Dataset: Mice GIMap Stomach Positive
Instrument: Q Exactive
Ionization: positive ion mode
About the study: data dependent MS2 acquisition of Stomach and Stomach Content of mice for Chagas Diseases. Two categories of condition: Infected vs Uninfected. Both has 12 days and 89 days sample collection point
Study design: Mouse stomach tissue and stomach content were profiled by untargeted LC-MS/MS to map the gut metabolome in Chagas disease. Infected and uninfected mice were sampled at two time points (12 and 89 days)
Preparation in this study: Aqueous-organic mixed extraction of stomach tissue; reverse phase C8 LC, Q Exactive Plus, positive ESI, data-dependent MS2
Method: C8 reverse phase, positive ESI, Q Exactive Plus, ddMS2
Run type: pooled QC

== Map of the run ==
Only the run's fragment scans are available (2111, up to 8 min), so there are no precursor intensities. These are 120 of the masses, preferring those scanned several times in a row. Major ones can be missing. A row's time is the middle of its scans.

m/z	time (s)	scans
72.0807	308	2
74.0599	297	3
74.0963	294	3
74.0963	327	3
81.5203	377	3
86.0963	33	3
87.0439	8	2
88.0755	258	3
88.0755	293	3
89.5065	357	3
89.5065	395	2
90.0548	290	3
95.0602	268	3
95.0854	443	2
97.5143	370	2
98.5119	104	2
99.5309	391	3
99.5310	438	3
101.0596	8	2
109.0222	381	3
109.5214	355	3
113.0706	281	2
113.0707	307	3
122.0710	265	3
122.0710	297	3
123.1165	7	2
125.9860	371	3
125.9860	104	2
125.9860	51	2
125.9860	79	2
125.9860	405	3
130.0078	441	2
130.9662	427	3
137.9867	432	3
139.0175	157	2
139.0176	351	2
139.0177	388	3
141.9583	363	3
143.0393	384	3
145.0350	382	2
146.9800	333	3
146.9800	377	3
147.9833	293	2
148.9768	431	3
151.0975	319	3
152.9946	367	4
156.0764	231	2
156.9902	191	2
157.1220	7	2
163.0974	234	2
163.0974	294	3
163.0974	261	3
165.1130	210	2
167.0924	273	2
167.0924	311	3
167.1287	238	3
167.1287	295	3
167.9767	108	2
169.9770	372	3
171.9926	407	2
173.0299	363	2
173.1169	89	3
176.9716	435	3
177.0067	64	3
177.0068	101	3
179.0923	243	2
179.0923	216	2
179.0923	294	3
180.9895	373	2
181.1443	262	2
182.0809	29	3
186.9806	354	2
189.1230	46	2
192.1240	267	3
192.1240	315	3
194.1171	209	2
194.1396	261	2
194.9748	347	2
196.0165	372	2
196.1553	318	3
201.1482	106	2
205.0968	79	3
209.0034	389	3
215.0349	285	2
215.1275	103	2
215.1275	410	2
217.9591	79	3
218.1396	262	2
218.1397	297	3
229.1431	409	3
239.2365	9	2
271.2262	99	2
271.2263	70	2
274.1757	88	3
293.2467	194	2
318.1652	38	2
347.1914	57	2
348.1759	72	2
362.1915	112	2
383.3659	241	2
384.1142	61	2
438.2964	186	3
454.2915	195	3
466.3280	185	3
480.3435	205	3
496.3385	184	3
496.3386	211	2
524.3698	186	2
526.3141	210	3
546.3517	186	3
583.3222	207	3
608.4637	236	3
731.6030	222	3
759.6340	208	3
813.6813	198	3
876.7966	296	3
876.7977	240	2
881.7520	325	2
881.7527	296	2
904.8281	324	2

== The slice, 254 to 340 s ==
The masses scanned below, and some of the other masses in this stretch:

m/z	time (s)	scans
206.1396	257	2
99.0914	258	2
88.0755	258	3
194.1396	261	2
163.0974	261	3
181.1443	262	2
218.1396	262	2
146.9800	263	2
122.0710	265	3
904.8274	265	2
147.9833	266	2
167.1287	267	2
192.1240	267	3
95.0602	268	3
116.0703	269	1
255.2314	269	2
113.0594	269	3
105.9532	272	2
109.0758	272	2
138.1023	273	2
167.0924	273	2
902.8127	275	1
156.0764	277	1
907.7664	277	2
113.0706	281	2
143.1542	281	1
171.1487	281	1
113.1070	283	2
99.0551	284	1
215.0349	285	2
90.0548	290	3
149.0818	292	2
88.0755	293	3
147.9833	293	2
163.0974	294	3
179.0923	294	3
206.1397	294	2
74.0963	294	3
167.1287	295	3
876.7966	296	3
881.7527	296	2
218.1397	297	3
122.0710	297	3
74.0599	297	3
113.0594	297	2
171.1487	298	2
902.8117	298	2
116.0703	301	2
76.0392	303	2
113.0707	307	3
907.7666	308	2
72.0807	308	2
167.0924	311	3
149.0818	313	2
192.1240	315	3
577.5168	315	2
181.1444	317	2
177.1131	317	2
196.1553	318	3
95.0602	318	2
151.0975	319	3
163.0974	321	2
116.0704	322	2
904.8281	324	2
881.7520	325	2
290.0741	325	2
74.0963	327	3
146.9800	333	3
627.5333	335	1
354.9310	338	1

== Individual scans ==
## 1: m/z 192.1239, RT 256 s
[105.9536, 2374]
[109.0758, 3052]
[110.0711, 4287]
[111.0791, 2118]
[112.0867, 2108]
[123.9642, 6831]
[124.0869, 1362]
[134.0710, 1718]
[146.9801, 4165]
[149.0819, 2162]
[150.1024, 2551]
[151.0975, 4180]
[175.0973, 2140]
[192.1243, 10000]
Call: Best ion formula, uncertain: C9H14N5+.
Fragment ions:
192.1243 C9H14N5+ (precursor)
175.0973 C9H11N4+ loss of NH3
151.0975 C7H11N4+ loss of C2H3N
150.1024 C8H12N3+ loss of CH2N2
149.0819 C7H9N4+ loss of C2H5N
134.0710 C7H8N3+ loss of C2H6N2
124.0869 C6H10N3+ loss of C3H4N2
112.0867 C5H10N3+ loss of C4H4N2
110.0711 C5H8N3+ loss of C4H6N2
109.0758 C6H9N2+ loss of C3H5N3

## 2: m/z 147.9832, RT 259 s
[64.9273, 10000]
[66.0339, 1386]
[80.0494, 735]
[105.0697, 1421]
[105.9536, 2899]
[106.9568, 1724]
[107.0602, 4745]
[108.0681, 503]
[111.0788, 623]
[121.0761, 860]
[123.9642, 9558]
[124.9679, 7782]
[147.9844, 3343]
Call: Reads as inorganic or metal-containing ion.

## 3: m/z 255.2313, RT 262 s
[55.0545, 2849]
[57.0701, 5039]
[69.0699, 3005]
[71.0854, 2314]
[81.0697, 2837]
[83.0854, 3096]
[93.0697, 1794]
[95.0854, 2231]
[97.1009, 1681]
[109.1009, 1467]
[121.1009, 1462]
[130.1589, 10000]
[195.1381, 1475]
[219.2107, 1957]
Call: Ion formula C16H31O2+; adduct and structure open.
Fragment ions:
219.2107 C16H27+ loss of 2 H2O
121.1009 C9H13+
109.1009 C8H13+
97.1009 C7H13+
95.0854 C7H11+
93.0697 C7H9+
83.0854 C6H11+
81.0697 C6H9+
71.0854 C5H11+
69.0699 C5H9+
57.0701 C4H9+
55.0545 C4H7+

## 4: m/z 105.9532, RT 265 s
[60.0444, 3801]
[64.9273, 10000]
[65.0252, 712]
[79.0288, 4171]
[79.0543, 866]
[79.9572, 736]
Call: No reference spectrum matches. Formula: undetermined.

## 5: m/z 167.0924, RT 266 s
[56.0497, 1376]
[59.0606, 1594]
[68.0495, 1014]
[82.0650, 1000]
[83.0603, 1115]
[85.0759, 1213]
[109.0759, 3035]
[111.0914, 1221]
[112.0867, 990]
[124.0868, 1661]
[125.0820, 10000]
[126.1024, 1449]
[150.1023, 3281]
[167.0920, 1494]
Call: C7H11N4O+; most likely C7H10N4O as [M+H]+. No structure assigned.
Fragment ions:
167.0920 C7H11N4O+ (precursor)
125.0820 C5H9N4+ loss of C2H2O
124.0868 C6H10N3+ loss of HNCO
112.0867 C5H10N3+ loss of C2HNO
111.0914 C6H11N2+ loss of CN2O
109.0759 C6H9N2+ loss of CH2N2O
85.0759 C4H9N2+ loss of C3H2N2O
83.0603 C4H7N2+ loss of C3H4N2O
82.0650 C5H8N+ loss of C2H3N3O
68.0495 C4H6N+ loss of C3H5N3O
59.0606 C2H7N2+
56.0497 C3H6N+
Ranked candidates for C7H10N4O [M+H]+:
CC(=O)Nc1nc(C)nc(C)n1 (in silico), p=9%
CC(=O)Nc1nnc(C)c(C)n1 (in silico), p=5%
N-(4-amino-2-methylpyrimidin-5-yl)acetamide, CC(=O)Nc1cnc(C)nc1N, p=4%
something else, p=82%

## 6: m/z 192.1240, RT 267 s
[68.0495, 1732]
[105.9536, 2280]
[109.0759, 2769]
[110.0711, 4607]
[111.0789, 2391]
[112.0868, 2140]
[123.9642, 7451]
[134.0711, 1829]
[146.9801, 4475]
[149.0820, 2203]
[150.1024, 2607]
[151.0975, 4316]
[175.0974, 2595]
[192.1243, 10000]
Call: Best ion formula, uncertain: C9H14N5+.
Fragment ions:
192.1243 C9H14N5+ (precursor)
175.0974 C9H11N4+ loss of NH3
151.0975 C7H11N4+ loss of C2H3N
150.1024 C8H12N3+ loss of CH2N2
149.0820 C7H9N4+ loss of C2H5N
134.0711 C7H8N3+ loss of C2H6N2
112.0868 C5H10N3+ loss of C4H4N2
110.0711 C5H8N3+ loss of C4H6N2
109.0759 C6H9N2+ loss of C3H5N3
68.0495 C4H6N+

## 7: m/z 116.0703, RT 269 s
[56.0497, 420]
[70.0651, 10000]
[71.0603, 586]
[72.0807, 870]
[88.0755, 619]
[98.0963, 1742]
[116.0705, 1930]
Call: [M+H]+ of C5H9NO2, probably Proline, O=C(O)C1CCCN1. Likely class: Carboxylic acids and derivatives.
Fragment ions:
116.0705 C5H10NO2+ (precursor)
88.0755 C4H10NO+ loss of CO
72.0807 C4H10N+ loss of CO2
70.0651 C4H8N+ pyrrolinium (proline/pyrrolidine immonium)
56.0497 C3H6N+ loss of C2H4O2
Ranked candidates for C5H9NO2 [M+H]+:
Proline, O=C(O)C1CCCN1, p=81%
something else, p=19%

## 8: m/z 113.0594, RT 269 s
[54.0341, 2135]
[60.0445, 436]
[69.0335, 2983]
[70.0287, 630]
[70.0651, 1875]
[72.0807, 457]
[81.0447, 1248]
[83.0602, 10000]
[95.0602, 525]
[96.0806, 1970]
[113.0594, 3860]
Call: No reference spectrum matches. Formula: undetermined. Fragments with one fitting formula: 83.0602 C4H7N2+, 81.0447 C4H5N2+, 70.0287 C3H4NO+, 69.0335 C4H5O+, 54.0341 C3H4N+.

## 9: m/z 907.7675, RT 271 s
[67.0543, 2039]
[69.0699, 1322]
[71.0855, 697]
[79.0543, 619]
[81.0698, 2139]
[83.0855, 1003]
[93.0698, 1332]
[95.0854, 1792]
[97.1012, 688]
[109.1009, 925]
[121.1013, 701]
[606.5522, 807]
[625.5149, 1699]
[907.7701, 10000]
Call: C57H104NaO6+; most likely C57H104O6 as [M+Na]+. No structure assigned.
Fragment ions:
907.7701 C57H104NaO6+ (precursor)
625.5149 C39H70NaO4+
121.1013 C9H13+
109.1009 C8H13+
97.1012 C7H13+
95.0854 C7H11+
93.0698 C7H9+
83.0855 C6H11+
81.0698 C6H9+
79.0543 C6H7+
71.0855 C5H11+
69.0699 C5H9+
67.0543 C5H7+

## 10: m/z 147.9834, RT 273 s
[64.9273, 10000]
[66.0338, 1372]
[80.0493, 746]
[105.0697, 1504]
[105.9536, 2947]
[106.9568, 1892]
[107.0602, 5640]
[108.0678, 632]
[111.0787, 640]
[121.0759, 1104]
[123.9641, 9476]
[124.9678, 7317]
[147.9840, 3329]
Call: Reads as inorganic or metal-containing ion. A better scan would help confirm this.

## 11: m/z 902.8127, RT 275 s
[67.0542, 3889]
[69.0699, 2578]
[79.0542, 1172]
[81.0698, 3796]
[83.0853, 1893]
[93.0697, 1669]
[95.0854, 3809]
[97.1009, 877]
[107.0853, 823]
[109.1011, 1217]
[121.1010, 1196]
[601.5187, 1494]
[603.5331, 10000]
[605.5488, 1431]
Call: Appears at about the same time as scan 9, and together they fit one molecule, C57H104O6, as [M+Na]+ there and [M+NH4]+ here. Lipid: TG 54:3 (C57H104O6, [M+NH4]+).
Fragment ions:
605.5488 C39H73O4+
603.5331 C39H71O4+
601.5187 C39H69O4+
121.1010 C9H13+
109.1011 C8H13+
107.0853 C8H11+
97.1009 C7H13+
95.0854 C7H11+
93.0697 C7H9+
83.0853 C6H11+
81.0698 C6H9+
79.0542 C6H7+
69.0699 C5H9+
67.0542 C5H7+

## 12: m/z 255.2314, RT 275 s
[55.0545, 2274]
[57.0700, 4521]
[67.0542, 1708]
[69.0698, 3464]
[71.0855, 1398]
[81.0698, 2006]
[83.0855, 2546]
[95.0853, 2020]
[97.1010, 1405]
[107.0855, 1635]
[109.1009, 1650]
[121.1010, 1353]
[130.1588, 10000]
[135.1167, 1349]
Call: Ion formula C16H31O2+; adduct and structure open. Likely class: Fatty Acyls.
Fragment ions:
135.1167 C10H15+
121.1010 C9H13+
109.1009 C8H13+
107.0855 C8H11+
97.1010 C7H13+
95.0853 C7H11+
83.0855 C6H11+
81.0698 C6H9+
71.0855 C5H11+
69.0698 C5H9+
67.0542 C5H7+
57.0700 C4H9+
55.0545 C4H7+

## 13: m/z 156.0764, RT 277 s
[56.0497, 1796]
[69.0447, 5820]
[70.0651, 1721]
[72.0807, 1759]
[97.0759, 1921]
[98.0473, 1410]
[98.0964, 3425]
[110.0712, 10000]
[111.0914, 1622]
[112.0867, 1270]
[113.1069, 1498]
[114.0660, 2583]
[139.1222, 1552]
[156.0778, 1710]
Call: [M+H]+ of C6H9N3O2, probably histidine, NC(Cc1c[nH]cn1)C(=O)O.
Fragment ions:
156.0778 C6H10N3O2+ (precursor)
114.0660 C4H8N3O+ loss of C2H2O
112.0867 C5H10N3+ loss of CO2
110.0712 C5H8N3+ histidine immonium
97.0759 C5H9N2+ loss of CHNO2
72.0807 C4H10N+ loss of C2N2O2
70.0651 C4H8N+ loss of C2H2N2O2
69.0447 C3H5N2+ loss of C3H5NO2
56.0497 C3H6N+
Ranked candidates for C6H9N3O2 [M+H]+:
histidine, NC(Cc1c[nH]cn1)C(=O)O, p=71%
something else, p=29%

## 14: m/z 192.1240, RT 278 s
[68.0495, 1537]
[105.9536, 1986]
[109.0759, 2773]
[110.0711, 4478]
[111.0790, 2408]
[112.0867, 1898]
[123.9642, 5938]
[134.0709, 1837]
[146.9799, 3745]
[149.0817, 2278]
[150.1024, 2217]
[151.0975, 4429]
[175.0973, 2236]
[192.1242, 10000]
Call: Best ion formula, uncertain: C9H14N5+.
Fragment ions:
192.1242 C9H14N5+ (precursor)
175.0973 C9H11N4+ loss of NH3
151.0975 C7H11N4+ loss of C2H3N
150.1024 C8H12N3+ loss of CH2N2
149.0817 C7H9N4+ loss of C2H5N
134.0709 C7H8N3+ loss of C2H6N2
112.0867 C5H10N3+ loss of C4H4N2
110.0711 C5H8N3+ loss of C4H6N2
109.0759 C6H9N2+ loss of C3H5N3
68.0495 C4H6N+

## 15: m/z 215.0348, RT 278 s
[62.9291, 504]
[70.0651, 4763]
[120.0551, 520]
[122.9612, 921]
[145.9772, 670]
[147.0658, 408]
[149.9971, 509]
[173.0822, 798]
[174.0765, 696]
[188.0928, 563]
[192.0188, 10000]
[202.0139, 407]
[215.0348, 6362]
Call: Likely iron adduct ion: FeC6H13N3O2+.

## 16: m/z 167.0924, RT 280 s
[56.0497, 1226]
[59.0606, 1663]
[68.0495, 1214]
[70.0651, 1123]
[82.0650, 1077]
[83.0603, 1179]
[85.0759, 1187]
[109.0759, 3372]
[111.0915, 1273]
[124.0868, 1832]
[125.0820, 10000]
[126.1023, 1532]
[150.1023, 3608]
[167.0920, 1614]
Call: C7H11N4O+; most likely C7H10N4O as [M+H]+. No structure assigned.
Fragment ions:
167.0920 C7H11N4O+ (precursor)
125.0820 C5H9N4+ loss of C2H2O
124.0868 C6H10N3+ loss of HNCO
111.0915 C6H11N2+ loss of CN2O
109.0759 C6H9N2+ loss of CH2N2O
85.0759 C4H9N2+ loss of C3H2N2O
83.0603 C4H7N2+ loss of C3H4N2O
82.0650 C5H8N+ loss of C2H3N3O
70.0651 C4H8N+ loss of C3H3N3O
68.0495 C4H6N+ loss of C3H5N3O
59.0606 C2H7N2+
56.0497 C3H6N+
Ranked candidates for C7H10N4O [M+H]+:
CC(=O)Nc1nc(C)nc(C)n1 (in silico), p=9%
CC(=O)Nc1nnc(C)c(C)n1 (in silico), p=5%
N-(4-amino-2-methylpyrimidin-5-yl)acetamide, CC(=O)Nc1cnc(C)nc1N, p=4%
something else, p=82%

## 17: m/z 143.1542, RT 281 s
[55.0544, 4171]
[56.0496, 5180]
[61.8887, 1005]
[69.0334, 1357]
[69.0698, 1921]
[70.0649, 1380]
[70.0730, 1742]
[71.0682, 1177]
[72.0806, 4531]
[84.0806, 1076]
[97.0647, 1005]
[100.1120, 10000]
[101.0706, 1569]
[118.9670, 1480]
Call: C8H19N2+; most likely C8H18N2 as [M+H]+. No structure assigned.
Fragment ions:
100.1120 C6H14N+ loss of C2H5N
84.0806 C5H10N+ loss of C3H9N
72.0806 C4H10N+ loss of C4H9N
70.0649 C4H8N+ loss of C4H11N
69.0698 C5H9+ loss of C3H10N2
56.0496 C3H6N+ loss of C5H13N
55.0544 C4H7+ loss of C4H12N2

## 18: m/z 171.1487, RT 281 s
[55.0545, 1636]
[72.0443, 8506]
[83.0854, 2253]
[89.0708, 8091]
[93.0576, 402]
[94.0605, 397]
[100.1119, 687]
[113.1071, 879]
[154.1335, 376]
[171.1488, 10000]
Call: C9H19N2O+; most likely C9H18N2O as [M+H]+. No structure assigned.
Fragment ions:
171.1488 C9H19N2O+ (precursor)
113.1071 C6H13N2+ loss of C3H6O
100.1119 C6H14N+ loss of C3H5NO
89.0708 C3H9N2O+ loss of C6H10
83.0854 C6H11+ loss of C3H8N2O
72.0443 C3H6NO+ loss of C6H13N
55.0545 C4H7+
Ranked candidates for C9H18N2O [M+H]+:
3-Cyclohexyl-1,1-dimethylurea, CN(C)C(=O)NC1CCCCC1, p=28%
something else, p=72%

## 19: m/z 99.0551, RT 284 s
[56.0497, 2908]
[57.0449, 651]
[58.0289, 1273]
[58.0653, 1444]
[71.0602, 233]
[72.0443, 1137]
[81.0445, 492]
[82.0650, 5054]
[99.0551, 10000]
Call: C4H7N2O+; most likely C4H6N2O as [M+H]+. No structure assigned.

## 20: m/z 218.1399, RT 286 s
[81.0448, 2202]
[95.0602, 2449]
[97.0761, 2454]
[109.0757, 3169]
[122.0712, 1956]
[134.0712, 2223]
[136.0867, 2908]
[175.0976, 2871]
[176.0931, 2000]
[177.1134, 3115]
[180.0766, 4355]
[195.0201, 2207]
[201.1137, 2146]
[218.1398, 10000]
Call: Best ion formula, uncertain: C11H16N5+. A better scan would help confirm this.
Fragment ions:
218.1398 C11H16N5+ (precursor)
201.1137 C11H13N4+ loss of NH3
176.0931 C8H10N5+ loss of C3H6
175.0976 C9H11N4+ loss of C2H5N
136.0867 C7H10N3+ loss of C4H6N2
134.0712 C7H8N3+ loss of C4H8N2
122.0712 C6H8N3+ loss of C5H8N2
109.0757 C6H9N2+
97.0761 C5H9N2+
95.0602 C5H7N2+
81.0448 C4H5N2+

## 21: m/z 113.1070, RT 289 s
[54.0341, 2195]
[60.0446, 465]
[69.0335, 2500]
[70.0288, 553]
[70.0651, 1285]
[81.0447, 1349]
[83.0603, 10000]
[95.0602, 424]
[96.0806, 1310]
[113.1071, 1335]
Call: C6H13N2+; most likely C6H12N2 as [M+H]+. No structure assigned.
Fragment ions:
113.1071 C6H13N2+ (precursor)
96.0806 C6H10N+ loss of NH3
83.0603 C4H7N2+ loss of C2H6
70.0651 C4H8N+ loss of C2H5N
54.0341 C3H4N+ loss of C3H9N

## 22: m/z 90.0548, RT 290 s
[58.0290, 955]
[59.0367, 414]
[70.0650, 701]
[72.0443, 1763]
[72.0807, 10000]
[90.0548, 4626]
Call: Best ion formula, uncertain: C3H8NO2+.

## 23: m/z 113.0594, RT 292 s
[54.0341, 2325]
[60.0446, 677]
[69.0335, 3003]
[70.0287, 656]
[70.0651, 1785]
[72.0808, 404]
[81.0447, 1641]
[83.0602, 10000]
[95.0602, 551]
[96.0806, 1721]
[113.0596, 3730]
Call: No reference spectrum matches. Formula: undetermined. Fragments with one fitting formula: 83.0602 C4H7N2+, 81.0447 C4H5N2+, 70.0287 C3H4NO+, 69.0335 C4H5O+, 54.0341 C3H4N+.

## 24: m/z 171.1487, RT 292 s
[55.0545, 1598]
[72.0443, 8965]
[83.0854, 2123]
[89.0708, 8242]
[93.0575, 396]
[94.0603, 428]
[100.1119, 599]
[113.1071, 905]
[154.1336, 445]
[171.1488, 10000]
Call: C9H19N2O+; most likely C9H18N2O as [M+H]+. No structure assigned.
Fragment ions:
171.1488 C9H19N2O+ (precursor)
113.1071 C6H13N2+ loss of C3H6O
100.1119 C6H14N+ loss of C3H5NO
89.0708 C3H9N2O+ loss of C6H10
83.0854 C6H11+ loss of C3H8N2O
72.0443 C3H6NO+ loss of C6H13N
55.0545 C4H7+
Ranked candidates for C9H18N2O [M+H]+:
3-Cyclohexyl-1,1-dimethylurea, CN(C)C(=O)NC1CCCCC1, p=28%
something else, p=72%

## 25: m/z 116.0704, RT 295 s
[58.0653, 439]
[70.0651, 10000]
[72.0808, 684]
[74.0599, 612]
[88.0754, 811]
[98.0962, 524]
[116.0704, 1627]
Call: [M+H]+ of C5H9NO2, probably Proline, O=C(O)C1CCCN1.
Fragment ions:
116.0704 C5H10NO2+ (precursor)
88.0754 C4H10NO+ loss of CO
74.0599 C3H8NO+ loss of C2H2O
72.0808 C4H10N+ loss of CO2
70.0651 C4H8N+ pyrrolinium (proline/pyrrolidine immonium)
58.0653 C3H8N+ loss of C2H2O2
Ranked candidates for C5H9NO2 [M+H]+:
Proline, O=C(O)C1CCCN1, p=81%
something else, p=19%

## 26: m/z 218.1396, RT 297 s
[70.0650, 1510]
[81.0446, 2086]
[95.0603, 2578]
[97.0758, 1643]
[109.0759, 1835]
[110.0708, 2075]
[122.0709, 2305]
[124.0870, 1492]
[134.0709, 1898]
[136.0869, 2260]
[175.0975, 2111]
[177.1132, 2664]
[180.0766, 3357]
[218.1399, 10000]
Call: Ion formula C11H16N5+; adduct and structure open. A better scan would help confirm this.
Fragment ions:
218.1399 C11H16N5+ (precursor)
175.0975 C9H11N4+ loss of C2H5N
136.0869 C7H10N3+ loss of C4H6N2
134.0709 C7H8N3+ loss of C4H8N2
124.0870 C6H10N3+ loss of C5H6N2
122.0709 C6H8N3+ loss of C5H8N2
110.0708 C5H8N3+
109.0759 C6H9N2+
97.0758 C5H9N2+
95.0603 C5H7N2+
81.0446 C4H5N2+
70.0650 C4H8N+

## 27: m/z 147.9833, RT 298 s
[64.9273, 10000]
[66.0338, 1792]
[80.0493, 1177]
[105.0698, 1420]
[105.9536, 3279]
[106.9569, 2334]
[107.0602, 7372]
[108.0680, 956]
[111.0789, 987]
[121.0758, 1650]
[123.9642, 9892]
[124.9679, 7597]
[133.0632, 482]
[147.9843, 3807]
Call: Reads as inorganic or metal-containing ion. A better scan would help confirm this.

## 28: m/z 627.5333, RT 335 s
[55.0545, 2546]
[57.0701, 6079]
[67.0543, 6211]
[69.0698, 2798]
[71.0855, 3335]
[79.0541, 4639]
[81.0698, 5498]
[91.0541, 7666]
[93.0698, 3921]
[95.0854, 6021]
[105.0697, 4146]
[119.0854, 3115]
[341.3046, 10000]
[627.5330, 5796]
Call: Best ion formula, uncertain: C41H71O4+.
Fragment ions:
627.5330 C41H71O4+ (precursor)
341.3046 C21H41O3+
119.0854 C9H11+
105.0697 C8H9+
95.0854 C7H11+
93.0698 C7H9+
91.0541 C7H7+
81.0698 C6H9+
79.0541 C6H7+
71.0855 C5H11+
69.0698 C5H9+
67.0543 C5H7+
57.0701 C4H9+
55.0545 C4H7+

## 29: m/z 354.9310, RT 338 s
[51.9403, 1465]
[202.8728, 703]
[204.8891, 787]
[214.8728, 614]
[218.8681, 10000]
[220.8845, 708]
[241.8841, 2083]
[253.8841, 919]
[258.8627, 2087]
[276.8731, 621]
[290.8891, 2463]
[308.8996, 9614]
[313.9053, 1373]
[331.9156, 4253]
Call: Reads as inorganic or metal-containing ion.

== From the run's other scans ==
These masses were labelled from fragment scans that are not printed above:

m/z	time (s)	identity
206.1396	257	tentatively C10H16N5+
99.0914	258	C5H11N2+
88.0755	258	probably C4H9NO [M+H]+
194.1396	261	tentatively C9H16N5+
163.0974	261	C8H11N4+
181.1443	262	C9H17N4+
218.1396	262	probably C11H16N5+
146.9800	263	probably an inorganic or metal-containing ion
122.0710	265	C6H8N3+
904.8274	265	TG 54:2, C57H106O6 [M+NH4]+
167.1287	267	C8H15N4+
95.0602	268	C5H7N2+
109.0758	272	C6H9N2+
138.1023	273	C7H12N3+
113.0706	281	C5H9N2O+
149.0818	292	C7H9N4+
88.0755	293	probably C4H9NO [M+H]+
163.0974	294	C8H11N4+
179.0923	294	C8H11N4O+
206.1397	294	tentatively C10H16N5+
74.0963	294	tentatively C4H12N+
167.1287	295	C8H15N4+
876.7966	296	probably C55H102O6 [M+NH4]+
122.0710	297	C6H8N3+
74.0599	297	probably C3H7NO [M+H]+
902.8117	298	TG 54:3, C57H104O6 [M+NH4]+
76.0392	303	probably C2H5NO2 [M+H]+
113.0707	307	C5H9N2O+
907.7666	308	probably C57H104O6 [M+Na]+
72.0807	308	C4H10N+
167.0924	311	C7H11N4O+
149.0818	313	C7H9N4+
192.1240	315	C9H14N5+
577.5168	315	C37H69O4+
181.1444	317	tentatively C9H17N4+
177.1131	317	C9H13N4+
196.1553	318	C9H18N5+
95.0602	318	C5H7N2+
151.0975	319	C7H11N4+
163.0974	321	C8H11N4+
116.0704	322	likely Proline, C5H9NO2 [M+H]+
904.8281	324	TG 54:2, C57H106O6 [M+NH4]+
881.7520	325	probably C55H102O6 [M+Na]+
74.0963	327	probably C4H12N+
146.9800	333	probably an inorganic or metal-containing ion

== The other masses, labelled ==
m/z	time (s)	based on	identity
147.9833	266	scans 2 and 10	probably an inorganic or metal-containing ion
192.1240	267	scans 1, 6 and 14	tentatively C9H14N5+
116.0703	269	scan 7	likely Proline, C5H9NO2 [M+H]+
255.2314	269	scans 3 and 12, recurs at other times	C16H31O2+ (perhaps background, or a peak's tail)
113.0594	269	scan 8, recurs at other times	not assigned (perhaps background, or a peak's tail)
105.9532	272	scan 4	not assigned
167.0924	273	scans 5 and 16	probably C7H10N4O [M+H]+
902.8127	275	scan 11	TG 54:3, C57H104O6 [M+NH4]+
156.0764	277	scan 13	likely histidine, C6H9N3O2 [M+H]+
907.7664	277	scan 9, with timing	probably [M+Na]+ of the molecule that gives 902.8127 (TG 54:3)
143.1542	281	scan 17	probably C8H18N2 [M+H]+
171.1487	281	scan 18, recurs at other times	probably C9H18N2O [M+H]+ (perhaps background, or a peak's tail)
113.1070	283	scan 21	probably C6H12N2 [M+H]+
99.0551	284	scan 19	probably C4H6N2O [M+H]+
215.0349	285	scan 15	probably an iron adduct ion
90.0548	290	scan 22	tentatively C3H8NO2+
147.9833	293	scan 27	probably an inorganic or metal-containing ion
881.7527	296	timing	probably [M+Na]+ of the molecule that gives 876.7966 (C55H102O6)
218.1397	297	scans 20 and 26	tentatively C11H16N5+
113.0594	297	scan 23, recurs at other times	not assigned (perhaps background, or a peak's tail)
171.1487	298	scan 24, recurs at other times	probably C9H18N2O [M+H]+ (perhaps background, or a peak's tail)
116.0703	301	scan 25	likely Proline, C5H9NO2 [M+H]+
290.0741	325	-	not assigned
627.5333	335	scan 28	tentatively C41H71O4+
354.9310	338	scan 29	probably an inorganic or metal-containing ion

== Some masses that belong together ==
- At 275 s, 2 masses probably come from one molecule, TG 54:3 (C57H104O6): 902.8127 [M+NH4]+ and 907.7664 [M+Na]+.
- At 296 s, 2 masses probably come from one molecule, C55H102O6: 876.7966 [M+NH4]+ and 881.7527 [M+Na]+.